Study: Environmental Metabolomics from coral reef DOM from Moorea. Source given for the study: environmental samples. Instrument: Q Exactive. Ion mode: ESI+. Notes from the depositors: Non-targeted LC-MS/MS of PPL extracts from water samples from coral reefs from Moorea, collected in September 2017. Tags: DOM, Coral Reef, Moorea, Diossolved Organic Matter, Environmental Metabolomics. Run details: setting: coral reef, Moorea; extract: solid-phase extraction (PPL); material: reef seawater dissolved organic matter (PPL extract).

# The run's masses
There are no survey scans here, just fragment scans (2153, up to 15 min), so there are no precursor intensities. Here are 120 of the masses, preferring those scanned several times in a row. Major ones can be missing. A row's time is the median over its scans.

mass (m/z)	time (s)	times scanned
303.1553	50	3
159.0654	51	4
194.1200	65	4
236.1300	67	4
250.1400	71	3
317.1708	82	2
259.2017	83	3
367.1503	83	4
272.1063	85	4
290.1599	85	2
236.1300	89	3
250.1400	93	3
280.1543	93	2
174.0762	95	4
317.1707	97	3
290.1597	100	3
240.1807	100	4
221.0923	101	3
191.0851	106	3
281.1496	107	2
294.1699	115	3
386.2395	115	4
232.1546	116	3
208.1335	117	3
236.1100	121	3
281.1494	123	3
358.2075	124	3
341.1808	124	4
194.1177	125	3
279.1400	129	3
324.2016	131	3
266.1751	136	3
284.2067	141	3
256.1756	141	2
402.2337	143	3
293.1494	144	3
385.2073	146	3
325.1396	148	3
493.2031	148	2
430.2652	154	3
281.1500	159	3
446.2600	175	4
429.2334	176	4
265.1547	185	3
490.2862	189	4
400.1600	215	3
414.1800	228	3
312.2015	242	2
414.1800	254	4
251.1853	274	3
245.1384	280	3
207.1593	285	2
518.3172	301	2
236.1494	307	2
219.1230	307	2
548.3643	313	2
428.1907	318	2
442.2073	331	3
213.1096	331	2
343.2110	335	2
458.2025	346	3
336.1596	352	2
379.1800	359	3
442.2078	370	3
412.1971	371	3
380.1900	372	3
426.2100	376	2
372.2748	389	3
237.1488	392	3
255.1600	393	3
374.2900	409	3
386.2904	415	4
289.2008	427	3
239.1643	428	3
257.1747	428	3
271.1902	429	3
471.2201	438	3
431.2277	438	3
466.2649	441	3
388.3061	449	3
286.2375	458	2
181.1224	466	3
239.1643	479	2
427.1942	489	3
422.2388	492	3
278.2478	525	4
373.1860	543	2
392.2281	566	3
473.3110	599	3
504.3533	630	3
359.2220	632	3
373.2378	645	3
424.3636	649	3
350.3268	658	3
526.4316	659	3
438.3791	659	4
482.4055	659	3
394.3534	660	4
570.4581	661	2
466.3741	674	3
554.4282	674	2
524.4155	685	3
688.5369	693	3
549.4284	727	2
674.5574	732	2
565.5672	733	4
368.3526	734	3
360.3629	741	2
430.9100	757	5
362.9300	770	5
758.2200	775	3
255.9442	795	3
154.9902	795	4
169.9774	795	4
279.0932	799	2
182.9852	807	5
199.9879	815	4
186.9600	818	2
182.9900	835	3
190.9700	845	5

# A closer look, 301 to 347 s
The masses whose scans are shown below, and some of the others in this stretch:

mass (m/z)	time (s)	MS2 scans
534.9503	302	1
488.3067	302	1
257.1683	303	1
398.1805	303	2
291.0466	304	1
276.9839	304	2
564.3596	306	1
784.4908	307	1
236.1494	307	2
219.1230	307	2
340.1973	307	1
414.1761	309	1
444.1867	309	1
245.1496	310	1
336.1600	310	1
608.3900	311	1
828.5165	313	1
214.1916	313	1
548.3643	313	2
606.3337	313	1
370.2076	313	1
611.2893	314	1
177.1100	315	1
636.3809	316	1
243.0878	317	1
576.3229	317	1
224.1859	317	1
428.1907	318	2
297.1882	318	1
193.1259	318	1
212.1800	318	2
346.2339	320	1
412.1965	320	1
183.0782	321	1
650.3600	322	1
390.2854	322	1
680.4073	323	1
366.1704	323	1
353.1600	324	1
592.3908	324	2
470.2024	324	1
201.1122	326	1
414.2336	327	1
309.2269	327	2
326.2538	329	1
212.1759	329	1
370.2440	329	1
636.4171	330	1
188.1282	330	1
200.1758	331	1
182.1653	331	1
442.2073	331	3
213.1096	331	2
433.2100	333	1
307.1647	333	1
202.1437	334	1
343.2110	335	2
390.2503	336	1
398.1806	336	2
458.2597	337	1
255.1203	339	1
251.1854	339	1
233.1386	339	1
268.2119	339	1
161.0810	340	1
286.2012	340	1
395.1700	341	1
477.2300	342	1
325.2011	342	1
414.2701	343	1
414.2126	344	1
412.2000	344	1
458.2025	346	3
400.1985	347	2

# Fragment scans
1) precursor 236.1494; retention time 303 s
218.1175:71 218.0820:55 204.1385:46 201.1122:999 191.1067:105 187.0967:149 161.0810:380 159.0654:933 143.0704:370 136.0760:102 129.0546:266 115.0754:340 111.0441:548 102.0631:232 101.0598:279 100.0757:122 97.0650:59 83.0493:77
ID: Likely formula C10H18O5 ([M+NH4]+, ion C10H22NO5+). Confidence 0.97.
Peak formulas, by exact mass: 83.0493: C5H7O+; 97.0650: C6H9O+; 101.0598: C5H9O2+ loss of C5H13NO3; 111.0441: C6H7O2+; 115.0754: C6H11O2+ loss of C4H11NO3; 129.0546: C6H9O3+; 143.0704: C7H11O3+; 159.0654: C7H11O4+; 161.0810: C7H13O4+ loss of C3H9NO; 187.0967: C9H15O4+; 201.1122: C10H17O4+ loss of H2O + NH3
Structure candidates for C10H18O5 [M+NH4]+, most likely first: 8% 6-O-(3-hydroxypropyl) 1-O-methyl hexanedioate, COC(=O)CCCCC(=O)OCCCO; 5% 7-(3-hydroxypropoxy)-7-oxoheptanoic acid, O=C(O)CCCCCC(=O)OCCCO (in silico); 87% not listed

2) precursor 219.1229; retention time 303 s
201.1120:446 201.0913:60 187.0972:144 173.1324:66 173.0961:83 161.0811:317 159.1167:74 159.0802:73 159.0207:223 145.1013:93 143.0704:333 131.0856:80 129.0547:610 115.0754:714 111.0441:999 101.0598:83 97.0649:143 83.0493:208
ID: Appears at about the same time as scan 1, and together they fit one molecule, C10H18O5, as [M+NH4]+ there and [M+H]+ here. So this ion is probably C10H19O5+.
Peak formulas, by exact mass: 83.0493: C5H7O+ loss of C5H12O4; 97.0649: C6H9O+ loss of C4H10O4; 101.0598: C5H9O2+ loss of C5H10O3; 111.0441: C6H7O2+; 115.0754: C6H11O2+ loss of C4H8O3; 129.0547: C6H9O3+ loss of C4H10O2; 143.0704: C7H11O3+ loss of C3H8O2; 161.0811: C7H13O4+ loss of C3H6O; 187.0972: C9H15O4+ loss of CH4O; 201.1120: C10H17O4+ loss of H2O
Structure candidates for C10H18O5 [M+H]+, most likely first: 13% 6-O-(3-hydroxypropyl) 1-O-methyl hexanedioate, COC(=O)CCCCC(=O)OCCCO; 10% 7-(3-hydroxypropoxy)-7-oxoheptanoic acid, O=C(O)CCCCCC(=O)OCCCO (in silico); 4% 7-(2-methoxyethoxy)-7-oxoheptanoic acid, COCCOC(=O)CCCCCC(=O)O; 73% not listed

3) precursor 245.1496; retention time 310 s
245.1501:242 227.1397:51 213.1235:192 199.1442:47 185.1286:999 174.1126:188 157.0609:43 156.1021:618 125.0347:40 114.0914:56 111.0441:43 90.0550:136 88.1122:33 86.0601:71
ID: Likely formula C11H20N2O4 ([M+H]+, ion C11H21N2O4+). Confidence 0.98. Likely class: Carboxylic acids and derivatives.
Peak formulas, by exact mass: 86.0601: C4H8NO+ loss of C7H13NO3; 90.0550: C3H8NO2+ loss of C8H13NO2; 111.0441: C6H7O2+ loss of C5H14N2O2; 114.0914: C6H12NO+ loss of C5H9NO3; 125.0347: C5H5N2O2+; 156.1021: C8H14NO2+ loss of C3H7NO2; 157.0609: C6H9N2O3+ loss of C5H12O; 174.1126: C8H16NO3+ loss of C3H5NO; 185.1286: C9H17N2O2+ loss of C2H4O2; 199.1442: C10H19N2O2+ loss of CH2O2; 213.1235: C10H17N2O3+ loss of CH4O; 227.1397: C11H19N2O3+ loss of H2O; 245.1501: C11H21N2O4+ (precursor)

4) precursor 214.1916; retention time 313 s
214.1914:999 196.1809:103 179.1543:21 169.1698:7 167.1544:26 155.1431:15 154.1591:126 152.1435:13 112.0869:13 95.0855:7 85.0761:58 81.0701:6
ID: Ion formula C11H24N3O+; adduct and structure open. Confidence 0.98.
Peak formulas, by exact mass: 81.0701: C6H9+ loss of C5H15N3O; 85.0761: C4H9N2+ loss of C7H15NO; 95.0855: C7H11+ loss of C4H13N3O; 112.0869: C5H10N3+ loss of C6H14O; 152.1435: C10H18N+ loss of CH6N2O; 154.1591: C10H20N+ loss of CH4N2O; 155.1431: C10H19O+ loss of CH5N3; 167.1544: C10H19N2+ loss of CH5NO; 169.1698: C10H21N2+ loss of CH3NO; 179.1543: C11H19N2+ loss of H2O + NH3; 196.1809: C11H22N3+ loss of H2O; 214.1914: C11H24N3O+ (precursor)

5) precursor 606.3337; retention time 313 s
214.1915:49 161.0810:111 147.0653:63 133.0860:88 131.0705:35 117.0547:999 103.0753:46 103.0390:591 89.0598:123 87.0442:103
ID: [M+NH4]+ of C25H48O15, probably COC(=O)COCCOCCOCCOCCOCCOCCOCCOCCOCCOCCOCC(=O)O. Confidence 0.71. Likely class: Carboxylic acids and derivatives.
Peak formulas, by exact mass: 87.0442: C4H7O2+; 89.0598: C4H9O2+; 103.0390: C4H7O3+; 103.0753: C5H11O2+; 117.0547: C5H9O3+ (*CCOCC(=O)OC); 133.0860: C6H13O3+; 147.0653: C6H11O4+; 161.0810: C7H13O4+ (*CCOCCOCC(=O)OC)
Structure candidates for C25H48O15 [M+NH4]+, most likely first: 71% COC(=O)COCCOCCOCCOCCOCCOCCOCCOCCOCCOCCOCC(=O)O; 29% not listed

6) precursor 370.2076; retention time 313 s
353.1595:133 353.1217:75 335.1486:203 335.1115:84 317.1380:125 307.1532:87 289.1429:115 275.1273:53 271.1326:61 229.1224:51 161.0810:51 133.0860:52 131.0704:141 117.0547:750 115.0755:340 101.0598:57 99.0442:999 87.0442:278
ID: Likely formula C15H28O9 ([M+NH4]+, ion C15H32NO9+). Confidence 0.96. Likely class: Carboxylic acids and derivatives.
Peak formulas, by exact mass: 87.0442: C4H7O2+; 99.0442: C5H7O2+; 101.0598: C5H9O2+; 115.0755: C6H11O2+; 117.0547: C5H9O3+; 131.0704: C6H11O3+; 133.0860: C6H13O3+; 161.0810: C7H13O4+
Structure candidates for C15H28O9 [M+NH4]+, most likely first: 9% COC(=O)CCOCCOCCOCCOCCOCCC(=O)O; 4% COC(=O)CCOCCOCCOCCOCCOCC(=O)OC; 87% not listed

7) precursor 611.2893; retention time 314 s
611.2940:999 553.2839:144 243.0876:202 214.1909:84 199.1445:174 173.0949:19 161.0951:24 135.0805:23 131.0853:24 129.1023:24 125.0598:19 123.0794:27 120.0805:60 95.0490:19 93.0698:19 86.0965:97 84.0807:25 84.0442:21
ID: Comes out with scan 5, and the two masses fit one molecule, C25H48O15, as [M+NH4]+ there and [M+Na]+ here. Without that clue: Fragments with one fitting formula: 135.0805 C9H11O+, 131.0853 C10H11+, 129.1023 C6H13N2O+, 125.0598 C7H9O2+, 120.0805 C8H10N+, 95.0490 C6H7O+, 93.0698 C7H9+, 86.0965 C5H12N+, 84.0807 C5H10N+, 84.0442 C4H6NO+.

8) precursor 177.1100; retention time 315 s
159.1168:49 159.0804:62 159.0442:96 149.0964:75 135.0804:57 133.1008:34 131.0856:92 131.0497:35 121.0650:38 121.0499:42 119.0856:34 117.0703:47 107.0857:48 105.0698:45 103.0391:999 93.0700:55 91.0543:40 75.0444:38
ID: Fragments with one fitting formula: 103.0391 C4H7O3+.

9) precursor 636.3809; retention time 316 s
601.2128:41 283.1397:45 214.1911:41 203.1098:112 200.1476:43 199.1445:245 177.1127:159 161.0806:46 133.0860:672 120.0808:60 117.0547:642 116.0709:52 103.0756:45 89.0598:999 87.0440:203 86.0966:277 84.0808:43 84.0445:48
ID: Ion formula C27H58NO15+; adduct and structure open. Confidence 0.98. Likely class: Carboxylic acids and derivatives.
Peak formulas, by exact mass: 87.0440: C4H7O2+; 89.0598: C4H9O2+; 103.0756: C5H11O2+; 117.0547: C5H9O3+; 133.0860: C6H13O3+; 161.0806: C7H13O4+; 177.1127: C8H17O4+; 283.1397: C11H23O8+

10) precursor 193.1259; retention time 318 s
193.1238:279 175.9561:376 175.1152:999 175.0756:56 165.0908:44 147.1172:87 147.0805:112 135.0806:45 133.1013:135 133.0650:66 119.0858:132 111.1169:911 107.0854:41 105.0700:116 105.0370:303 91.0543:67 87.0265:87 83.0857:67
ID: Likely formula C9H20O2S ([M+H]+, ion C9H21O2S+). Confidence 0.94.
Peak formulas, by exact mass: 83.0857: C6H11+; 87.0265: C4H7S+; 105.0370: C4H9OS+ loss of C5H12O; 107.0854: C8H11+; 111.1169: C8H15+; 175.1152: C9H19OS+ loss of H2O; 193.1238: C9H21O2S+ (precursor)
Structure candidates for C9H20O2S [M+H]+, most likely first: 12% CCCCCC(O)CC[S+](C)[O-] (in silico); 88% not listed

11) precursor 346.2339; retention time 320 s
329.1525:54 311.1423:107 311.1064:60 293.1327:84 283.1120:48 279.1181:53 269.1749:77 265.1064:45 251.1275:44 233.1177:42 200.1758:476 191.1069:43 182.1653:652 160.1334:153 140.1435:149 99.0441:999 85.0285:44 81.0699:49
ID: Mass differences fit C6H10O4 to 200.1758. Candidate ion formulas, none certain: C16H32N3O5+ 0.85. Top candidate: [M+H]+ of C16H31N3O5. Assuming C16H32N3O5+: fragments: 269.1749 C15H25O4+, 200.1758 C10H22N3O+, 182.1653 C10H20N3+, 160.1334 C8H18NO2+, 140.1435 C9H18N+, 99.0441 C5H7O2+, 85.0285 C4H5O2+, 81.0699 C6H9+.

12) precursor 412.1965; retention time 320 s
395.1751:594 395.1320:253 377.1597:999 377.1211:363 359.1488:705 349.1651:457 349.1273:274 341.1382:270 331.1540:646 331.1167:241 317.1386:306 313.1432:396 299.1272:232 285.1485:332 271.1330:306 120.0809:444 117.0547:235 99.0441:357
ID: Ion formula C20H30NO8+; adduct and structure open. Confidence 1.00.
Peak formulas, by exact mass: 99.0441: C5H7O2+; 117.0547: C5H9O3+; 271.1330: C17H19O3+; 285.1485: C18H21O3+; 299.1272: C18H19O4+; 313.1432: C19H21O4+; 317.1386: C18H21O5+; 331.1540: C19H23O5+; 341.1382: C20H21O5+; 349.1651: C19H25O6+ loss of CH5NO2; 359.1488: C20H23O6+ loss of 2 H2O + NH3; 377.1597: C20H25O7+ loss of H2O + NH3

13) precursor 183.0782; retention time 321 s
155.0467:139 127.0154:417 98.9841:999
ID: Best structure, with high confidence: Triethyl phosphate, CCOP(=O)(OCC)OCC (C6H15O4P, [M+H]+). Confidence 0.98. Likely class: Organic phosphoric acids and derivatives.
Peak formulas, by exact mass: 98.9841: H4O4P+ loss of C6H12; 127.0154: C2H8O4P+ loss of C4H8; 155.0467: C4H12O4P+ loss of C2H4
Structure candidates for C6H15O4P [M+H]+, most likely first: 98% Triethyl phosphate, CCOP(=O)(OCC)OCC; 2% not listed

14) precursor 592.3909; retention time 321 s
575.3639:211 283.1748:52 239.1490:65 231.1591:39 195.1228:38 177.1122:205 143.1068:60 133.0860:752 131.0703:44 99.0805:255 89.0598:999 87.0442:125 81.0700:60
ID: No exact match. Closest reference: dodecaethylene glycol, OCCOCCOCCOCCOCCOCCOCCOCCOCCOCCOCCOCCO ([M+NH4]+ 564.3590), shifted by +28.0313 (+C2H4). (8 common, 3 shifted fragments) Ion C26H58NO13+, neutral C26H54O13. The scaffold is a hypothesis.
Peak formulas, by exact mass: 87.0442: C4H7O2+; 89.0598: C4H9O2+; 131.0703: C6H11O3+; 133.0860: C6H13O3+; 177.1122: C8H17O4+; 575.3639: C26H55O13+ loss of NH3

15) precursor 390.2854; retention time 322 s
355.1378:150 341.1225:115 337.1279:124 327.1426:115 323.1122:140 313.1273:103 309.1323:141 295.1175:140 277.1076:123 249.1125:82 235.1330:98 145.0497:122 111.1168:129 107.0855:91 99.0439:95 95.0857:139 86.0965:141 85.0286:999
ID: acylcarnitine; CAR 13:0;O2; C20H39NO6; [M+H]+.
Peak formulas, by exact mass: 85.0286: C4H5O2+; 86.0965: C5H12N+; 95.0857: C7H11+; 99.0439: C5H7O2+; 107.0855: C8H11+; 111.1168: C8H15+; 145.0497: C6H9O4+

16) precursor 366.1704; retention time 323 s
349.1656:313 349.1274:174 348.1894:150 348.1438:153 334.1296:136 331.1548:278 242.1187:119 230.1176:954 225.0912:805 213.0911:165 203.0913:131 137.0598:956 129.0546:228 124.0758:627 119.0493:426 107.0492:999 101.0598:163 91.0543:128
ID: Ion formula C22H24NO4+; adduct and structure open. Confidence 0.98.
Peak formulas, by exact mass: 91.0543: C7H7+; 101.0598: C5H9O2+; 107.0492: C7H7O+; 119.0493: C8H7O+; 124.0758: C7H10NO+; 129.0546: C6H9O3+; 137.0598: C8H9O2+; 213.0911: C14H13O2+ loss of C8H11NO2; 225.0912: C15H13O2+ loss of C7H11NO2; 230.1176: C14H16NO2+ loss of C8H8O2; 242.1187: C15H16NO2+ loss of C7H8O2

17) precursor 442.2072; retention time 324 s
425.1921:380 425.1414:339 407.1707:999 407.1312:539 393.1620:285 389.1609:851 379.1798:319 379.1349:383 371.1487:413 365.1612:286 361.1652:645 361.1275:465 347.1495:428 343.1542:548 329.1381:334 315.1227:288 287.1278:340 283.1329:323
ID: Likely formula C21H28O9 ([M+NH4]+, ion C21H32NO9+). Confidence 0.96.
Peak formulas, by exact mass: 283.1329: C18H19O3+; 315.1227: C18H19O5+; 329.1381: C19H21O5+; 343.1542: C20H23O5+; 347.1495: C19H23O6+; 361.1275: C19H21O7+; 361.1652: C20H25O6+; 371.1487: C21H23O6+; 407.1707: C21H27O8+ loss of H2O + NH3

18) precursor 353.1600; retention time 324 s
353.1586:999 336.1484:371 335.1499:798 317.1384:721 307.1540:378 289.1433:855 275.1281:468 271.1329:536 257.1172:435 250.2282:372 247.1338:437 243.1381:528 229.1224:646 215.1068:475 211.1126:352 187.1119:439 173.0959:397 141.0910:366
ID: Likely formula C18H24O7 ([M+H]+, ion C18H25O7+). Confidence 0.94.
Peak formulas, by exact mass: 141.0910: C8H13O2+; 173.0959: C12H13O+ loss of C6H12O6; 187.1119: C13H15O+ loss of C5H10O6; 211.1126: C15H15O+; 215.1068: C14H15O2+ loss of C4H10O5; 229.1224: C15H17O2+ loss of C3H8O5; 243.1381: C16H19O2+ loss of C2H6O5; 247.1338: C15H19O3+ loss of C3H6O4; 257.1172: C16H17O3+; 271.1329: C17H19O3+; 275.1281: C16H19O4+ loss of C2H6O3; 289.1433: C17H21O4+ loss of CH2O2 + H2O; 307.1540: C17H23O5+ loss of CH2O2; 317.1384: C18H21O5+ loss of 2 H2O; 335.1499: C18H23O6+ loss of H2O; 353.1586: C18H25O7+ (precursor)

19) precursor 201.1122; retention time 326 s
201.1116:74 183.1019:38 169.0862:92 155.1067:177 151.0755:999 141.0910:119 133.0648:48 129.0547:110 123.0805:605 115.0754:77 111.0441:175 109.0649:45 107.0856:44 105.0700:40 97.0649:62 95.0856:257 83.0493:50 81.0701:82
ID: Ion formula C10H17O4+; adduct and structure open. Confidence 1.00.
Peak formulas, by exact mass: 81.0701: C6H9+ loss of C4H8O4; 83.0493: C5H7O+ loss of C5H10O3; 95.0856: C7H11+ loss of C3H6O4; 97.0649: C6H9O+ loss of C4H8O3; 107.0856: C8H11+ loss of C2H6O4; 109.0649: C7H9O+ loss of C3H8O3; 111.0441: C6H7O2+ loss of C4H10O2; 115.0754: C6H11O2+ loss of C4H6O2; 123.0805: C8H11O+ loss of C2H6O3; 129.0547: C6H9O3+ loss of C4H8O; 133.0648: C9H9O+; 141.0910: C8H13O2+ loss of C2H4O2; 151.0755: C9H11O2+; 155.1067: C9H15O2+ loss of CH2O2; 169.0862: C9H13O3+ loss of CH4O; 201.1116: C10H17O4+ (precursor)

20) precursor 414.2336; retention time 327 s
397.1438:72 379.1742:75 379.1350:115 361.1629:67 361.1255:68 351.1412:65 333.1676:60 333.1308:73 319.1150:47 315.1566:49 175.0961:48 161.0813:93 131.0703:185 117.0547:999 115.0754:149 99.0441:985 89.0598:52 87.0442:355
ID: Likely formula C17H32O10 ([M+NH4]+, ion C17H36NO10+). Confidence 0.93. Likely class: Carboxylic acids and derivatives.
Peak formulas, by exact mass: 87.0442: C4H7O2+; 89.0598: C4H9O2+; 99.0441: C5H7O2+; 115.0754: C6H11O2+; 117.0547: C5H9O3+; 131.0703: C6H11O3+; 161.0813: C7H13O4+; 175.0961: C8H15O4+
Structure candidates for C17H32O10 [M+NH4]+, most likely first: 22% COC(=O)CCOCCOCCOCCOCCOCCOCCC(=O)O; 10% COC(=O)CCOCCOCCOCCOCCOCCOCC(=O)OC; 68% not listed

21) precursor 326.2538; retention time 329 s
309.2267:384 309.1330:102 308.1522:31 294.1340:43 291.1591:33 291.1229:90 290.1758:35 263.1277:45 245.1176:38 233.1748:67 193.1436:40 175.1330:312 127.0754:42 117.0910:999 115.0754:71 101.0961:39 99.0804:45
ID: Likely formula C15H32O6 ([M+NH4]+, ion C15H36NO6+). Confidence 0.99. Likely class: Organooxygen compounds.
Peak formulas, by exact mass: 99.0804: C6H11O+; 115.0754: C6H11O2+; 117.0910: C6H13O2+; 127.0754: C7H11O2+; 175.1330: C9H19O3+; 233.1748: C12H25O4+; 309.2267: C15H33O6+ loss of NH3

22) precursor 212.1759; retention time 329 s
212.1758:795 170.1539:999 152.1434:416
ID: Likely formula C11H21N3O ([M+H]+, ion C11H22N3O+). Confidence 0.82.
Peak formulas, by exact mass: 152.1434: C10H18N+ loss of CH4N2O; 170.1539: C10H20NO+ loss of CH2N2; 212.1758: C11H22N3O+ (precursor)

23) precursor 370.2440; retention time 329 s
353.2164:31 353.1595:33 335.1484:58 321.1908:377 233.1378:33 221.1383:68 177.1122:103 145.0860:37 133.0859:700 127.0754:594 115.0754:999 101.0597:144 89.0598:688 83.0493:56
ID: Likely formula C16H32O8 ([M+NH4]+, ion C16H36NO8+). Confidence 0.99.
Peak formulas, by exact mass: 83.0493: C5H7O+; 89.0598: C4H9O2+; 101.0597: C5H9O2+; 115.0754: C6H11O2+; 127.0754: C7H11O2+; 133.0859: C6H13O3+; 177.1122: C8H17O4+ loss of C8H19NO4; 221.1383: C10H21O5+ loss of C6H15NO3; 321.1908: C15H29O7+

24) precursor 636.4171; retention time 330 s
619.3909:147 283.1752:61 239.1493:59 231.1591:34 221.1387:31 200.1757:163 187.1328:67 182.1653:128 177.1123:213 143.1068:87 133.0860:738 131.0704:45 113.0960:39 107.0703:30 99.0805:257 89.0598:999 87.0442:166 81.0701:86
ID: Likely formula C28H58O14 ([M+NH4]+, ion C28H62NO14+). Confidence 0.98.
Peak formulas, by exact mass: 81.0701: C6H9+; 87.0442: C4H7O2+; 89.0598: C4H9O2+; 99.0805: C6H11O+; 131.0704: C6H11O3+; 133.0860: C6H13O3+; 143.1068: C8H15O2+; 177.1123: C8H17O4+; 187.1328: C10H19O3+; 239.1493: C10H23O6+; 283.1752: C12H27O7+; 619.3909: C28H59O14+ loss of NH3

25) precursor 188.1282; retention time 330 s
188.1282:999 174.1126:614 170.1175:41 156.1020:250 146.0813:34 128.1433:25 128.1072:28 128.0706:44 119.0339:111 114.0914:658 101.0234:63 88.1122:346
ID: Likely formula C9H17NO3 ([M+H]+, ion C9H18NO3+). Confidence 0.93.
Peak formulas, by exact mass: 88.1122: C5H14N+ loss of C4H4O3; 101.0234: C4H5O3+ loss of C5H13N; 114.0914: C6H12NO+ loss of C3H6O2; 128.0706: C6H10NO2+ loss of C3H8O; 128.1072: C7H14NO+ loss of C2H4O2; 146.0813: C6H12NO3+ loss of C3H6; 156.1020: C8H14NO2+ loss of CH4O; 170.1175: C9H16NO2+ loss of H2O; 174.1126: C8H16NO3+ loss of CH2; 188.1282: C9H18NO3+ (precursor)
Structure candidates for C9H17NO3 [M+H]+, most likely first: 11% methyl 3-(3-methylbutylamino)-3-oxopropanoate, COC(=O)CC(=O)NCCC(C)C; 89% not listed

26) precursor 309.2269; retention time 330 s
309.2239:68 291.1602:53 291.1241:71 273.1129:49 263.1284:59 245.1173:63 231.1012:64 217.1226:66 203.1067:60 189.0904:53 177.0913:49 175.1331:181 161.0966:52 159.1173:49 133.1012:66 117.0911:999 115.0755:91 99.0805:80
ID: Appears at about the same time as scan 21, and together they fit one molecule, C15H32O6, as [M+NH4]+ there and [M+H]+ here. That would make the ion C15H33O6+.
Peak formulas, by exact mass: 99.0805: C6H11O+; 115.0755: C6H11O2+; 117.0911: C6H13O2+ loss of C9H20O4; 133.1012: C10H13+; 159.1173: C12H15+; 161.0966: C11H13O+; 175.1331: C9H19O3+ loss of C6H14O3; 309.2239: C15H33O6+ (precursor)

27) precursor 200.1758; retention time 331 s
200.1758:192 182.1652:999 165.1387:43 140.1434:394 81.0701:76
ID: Ion formula C10H22N3O+; adduct and structure open. Confidence 1.00.
Peak formulas, by exact mass: 81.0701: C6H9+ loss of C4H13N3O; 140.1434: C9H18N+ loss of CH4N2O; 165.1387: C10H17N2+ loss of H2O + NH3; 182.1652: C10H20N3+ loss of H2O; 200.1758: C10H22N3O+ (precursor)

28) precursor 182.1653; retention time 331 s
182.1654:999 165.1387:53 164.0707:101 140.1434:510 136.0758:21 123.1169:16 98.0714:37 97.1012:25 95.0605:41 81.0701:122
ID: Ion formula C10H20N3+; adduct and structure open. Confidence 1.00.
Peak formulas, by exact mass: 81.0701: C6H9+ loss of C4H11N3; 95.0605: C5H7N2+ loss of C5H13N; 97.1012: C7H13+ loss of C3H7N3; 98.0714: C4H8N3+ loss of C6H12; 140.1434: C9H18N+ loss of CH2N2; 165.1387: C10H17N2+ loss of NH3; 182.1654: C10H20N3+ (precursor)

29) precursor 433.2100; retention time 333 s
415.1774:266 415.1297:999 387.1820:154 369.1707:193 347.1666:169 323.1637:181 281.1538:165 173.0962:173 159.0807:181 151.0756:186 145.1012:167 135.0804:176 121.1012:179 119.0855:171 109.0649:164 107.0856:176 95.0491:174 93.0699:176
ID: Fragments with one fitting formula: 151.0756 C9H11O2+, 145.1012 C11H13+, 135.0804 C9H11O+, 121.1012 C9H13+, 119.0855 C9H11+, 109.0649 C7H9O+, 107.0856 C8H11+, 95.0491 C6H7O+, 93.0699 C7H9+.

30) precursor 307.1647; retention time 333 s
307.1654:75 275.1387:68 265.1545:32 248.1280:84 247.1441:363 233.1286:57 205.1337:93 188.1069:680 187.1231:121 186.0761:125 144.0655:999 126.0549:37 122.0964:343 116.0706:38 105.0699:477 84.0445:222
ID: Likely formula C16H22N2O4 ([M+H]+, ion C16H23N2O4+). Confidence 0.96. Likely class: Carboxylic acids and derivatives.
Peak formulas, by exact mass: 84.0445: C4H6NO+; 105.0699: C8H9+; 122.0964: C8H12N+ loss of C8H11NO4; 144.0655: C6H10NO3+ loss of C10H13NO; 186.0761: C8H12NO4+ loss of C8H11N; 187.1231: C12H15N2+ loss of C4H8O4; 188.1069: C12H14NO+ loss of C4H9NO3; 205.1337: C12H17N2O+ loss of C4H6O3; 233.1286: C13H17N2O2+ loss of C3H6O2; 247.1441: C14H19N2O2+ loss of C2H4O2; 248.1280: C14H18NO3+ loss of C2H5NO; 275.1387: C15H19N2O3+ loss of CH4O; 307.1654: C16H23N2O4+ (precursor)
Structure candidates for C16H22N2O4 [M+H]+, most likely first: 21% COC(=O)C(CCC(=O)NCCc1ccccc1)NC(C)=O (in silico); 79% not listed

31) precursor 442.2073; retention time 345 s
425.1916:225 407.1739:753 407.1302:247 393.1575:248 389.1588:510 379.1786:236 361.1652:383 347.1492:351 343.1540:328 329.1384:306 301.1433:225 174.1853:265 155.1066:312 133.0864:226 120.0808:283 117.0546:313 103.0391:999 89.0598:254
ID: Ion formula C21H32NO9+; adduct and structure open. Confidence 1.00.
Peak formulas, by exact mass: 89.0598: C4H9O2+; 103.0391: C4H7O3+; 117.0546: C5H9O3+; 133.0864: C6H13O3+; 155.1066: C9H15O2+; 174.1853: C10H24NO+; 301.1433: C18H21O4+; 329.1384: C19H21O5+; 343.1540: C20H23O5+; 347.1492: C19H23O6+; 361.1652: C20H25O6+; 389.1588: C21H25O7+ loss of 2 H2O + NH3

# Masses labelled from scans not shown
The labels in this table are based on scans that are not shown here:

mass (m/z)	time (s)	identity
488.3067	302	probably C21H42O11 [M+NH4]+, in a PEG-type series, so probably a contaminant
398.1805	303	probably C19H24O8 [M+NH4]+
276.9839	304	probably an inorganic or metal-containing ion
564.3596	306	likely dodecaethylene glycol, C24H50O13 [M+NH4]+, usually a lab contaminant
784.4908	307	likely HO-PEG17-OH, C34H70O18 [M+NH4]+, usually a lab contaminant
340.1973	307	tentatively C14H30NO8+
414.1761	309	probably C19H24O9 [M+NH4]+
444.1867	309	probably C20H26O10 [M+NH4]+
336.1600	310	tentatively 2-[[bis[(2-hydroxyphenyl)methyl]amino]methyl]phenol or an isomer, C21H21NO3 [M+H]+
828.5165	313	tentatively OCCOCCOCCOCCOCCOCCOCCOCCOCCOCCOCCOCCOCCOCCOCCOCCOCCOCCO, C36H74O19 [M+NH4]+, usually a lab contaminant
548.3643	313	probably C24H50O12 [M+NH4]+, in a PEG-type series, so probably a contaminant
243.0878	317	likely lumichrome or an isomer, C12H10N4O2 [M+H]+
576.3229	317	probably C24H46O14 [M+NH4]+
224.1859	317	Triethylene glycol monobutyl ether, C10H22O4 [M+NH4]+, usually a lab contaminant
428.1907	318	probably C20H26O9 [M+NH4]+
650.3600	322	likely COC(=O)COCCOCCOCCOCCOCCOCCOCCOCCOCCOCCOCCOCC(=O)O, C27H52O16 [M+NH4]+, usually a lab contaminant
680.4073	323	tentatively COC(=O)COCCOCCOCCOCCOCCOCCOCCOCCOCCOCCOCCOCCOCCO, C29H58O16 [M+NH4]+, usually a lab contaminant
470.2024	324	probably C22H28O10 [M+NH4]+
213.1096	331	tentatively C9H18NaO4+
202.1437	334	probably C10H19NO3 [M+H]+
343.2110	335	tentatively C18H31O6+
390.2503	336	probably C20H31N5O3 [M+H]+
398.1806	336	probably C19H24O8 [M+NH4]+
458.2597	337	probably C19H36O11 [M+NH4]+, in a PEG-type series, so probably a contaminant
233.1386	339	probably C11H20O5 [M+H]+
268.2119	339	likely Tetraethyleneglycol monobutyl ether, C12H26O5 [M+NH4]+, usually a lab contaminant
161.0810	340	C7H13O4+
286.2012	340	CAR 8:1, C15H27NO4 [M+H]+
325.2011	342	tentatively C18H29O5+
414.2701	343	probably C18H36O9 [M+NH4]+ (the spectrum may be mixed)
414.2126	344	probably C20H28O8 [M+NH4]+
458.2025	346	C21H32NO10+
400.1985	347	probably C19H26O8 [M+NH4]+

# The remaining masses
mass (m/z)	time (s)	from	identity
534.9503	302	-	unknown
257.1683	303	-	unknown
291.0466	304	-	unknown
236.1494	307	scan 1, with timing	probably [M+NH4]+ of the molecule that gives 219.1230 (C10H18O5)
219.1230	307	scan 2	probably C10H18O5 [M+H]+
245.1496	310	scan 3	probably C11H20N2O4 [M+H]+
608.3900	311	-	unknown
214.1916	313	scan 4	C11H24N3O+
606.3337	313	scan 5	likely COC(=O)COCCOCCOCCOCCOCCOCCOCCOCCOCCOCCOCC(=O)O, C25H48O15 [M+NH4]+, usually a lab contaminant
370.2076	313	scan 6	probably C15H28O9 [M+NH4]+, in a PEG-type series, so probably a contaminant
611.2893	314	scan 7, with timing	probably [M+Na]+ of the molecule that gives 606.3337 (C25H48O15), usually a lab contaminant
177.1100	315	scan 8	unknown
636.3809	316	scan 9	C27H58NO15+, in a PEG-type series, so probably a contaminant
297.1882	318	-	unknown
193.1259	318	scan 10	probably C9H20O2S [M+H]+
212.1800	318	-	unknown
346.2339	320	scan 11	unknown
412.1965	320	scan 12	C20H30NO8+
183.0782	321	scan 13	Triethyl phosphate, C6H15O4P [M+H]+, usually a lab contaminant
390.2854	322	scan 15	CAR 13:0;O2, C20H39NO6 [M+H]+
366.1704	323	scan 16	C22H24NO4+
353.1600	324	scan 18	probably C18H24O7 [M+H]+
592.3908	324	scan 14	probably C26H54O13 [M+NH4]+, in a PEG-type series, so probably a contaminant
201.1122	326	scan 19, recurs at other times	C10H17O4+ (perhaps background, or a peak's tail)
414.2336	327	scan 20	probably C17H32O10 [M+NH4]+, in a PEG-type series, so probably a contaminant
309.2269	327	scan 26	probably C15H32O6 [M+H]+
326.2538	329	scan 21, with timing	probably [M+NH4]+ of the molecule that gives 309.2269 (C15H32O6)
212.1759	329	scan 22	probably C11H21N3O [M+H]+
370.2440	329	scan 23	probably C16H32O8 [M+NH4]+
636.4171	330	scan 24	probably C28H58O14 [M+NH4]+, in a PEG-type series, so probably a contaminant
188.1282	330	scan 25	probably C9H17NO3 [M+H]+
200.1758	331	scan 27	C10H22N3O+
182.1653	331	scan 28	C10H20N3+
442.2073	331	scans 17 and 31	probably C21H28O9 [M+NH4]+
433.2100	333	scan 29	unknown
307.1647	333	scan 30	probably C16H22N2O4 [M+H]+
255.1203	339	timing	probably [M+Na]+ of the molecule that gives 233.1386 (C11H20O5)
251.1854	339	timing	probably [M+H]+ of the molecule that gives 268.2119 (likely Tetraethyleneglycol monobutyl ether), usually a lab contaminant
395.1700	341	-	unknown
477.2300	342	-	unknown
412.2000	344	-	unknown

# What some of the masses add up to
- At 307 s, 2 masses probably come from one molecule, C10H18O5: 219.1230 [M+H]+ and 236.1494 [M+NH4]+.
- At 313 s, 2 masses probably come from one molecule, likely COC(=O)COCCOCCOCCOCCOCCOCCOCCOCCOCCOCCOCC(=O)O (C25H48O15), usually a lab contaminant: 606.3337 [M+NH4]+ and 611.2893 [M+Na]+.
- At 327 s, 2 masses probably come from one molecule, C15H32O6: 309.2269 [M+H]+ and 326.2538 [M+NH4]+.
- At 339 s, 2 masses probably come from one molecule, C11H20O5: 233.1386 [M+H]+ and 255.1203 [M+Na]+.
- At 339 s, 2 masses probably come from one molecule, likely Tetraethyleneglycol monobutyl ether (C12H26O5), usually a lab contaminant: 268.2119 [M+NH4]+ and 251.1854 [M+H]+.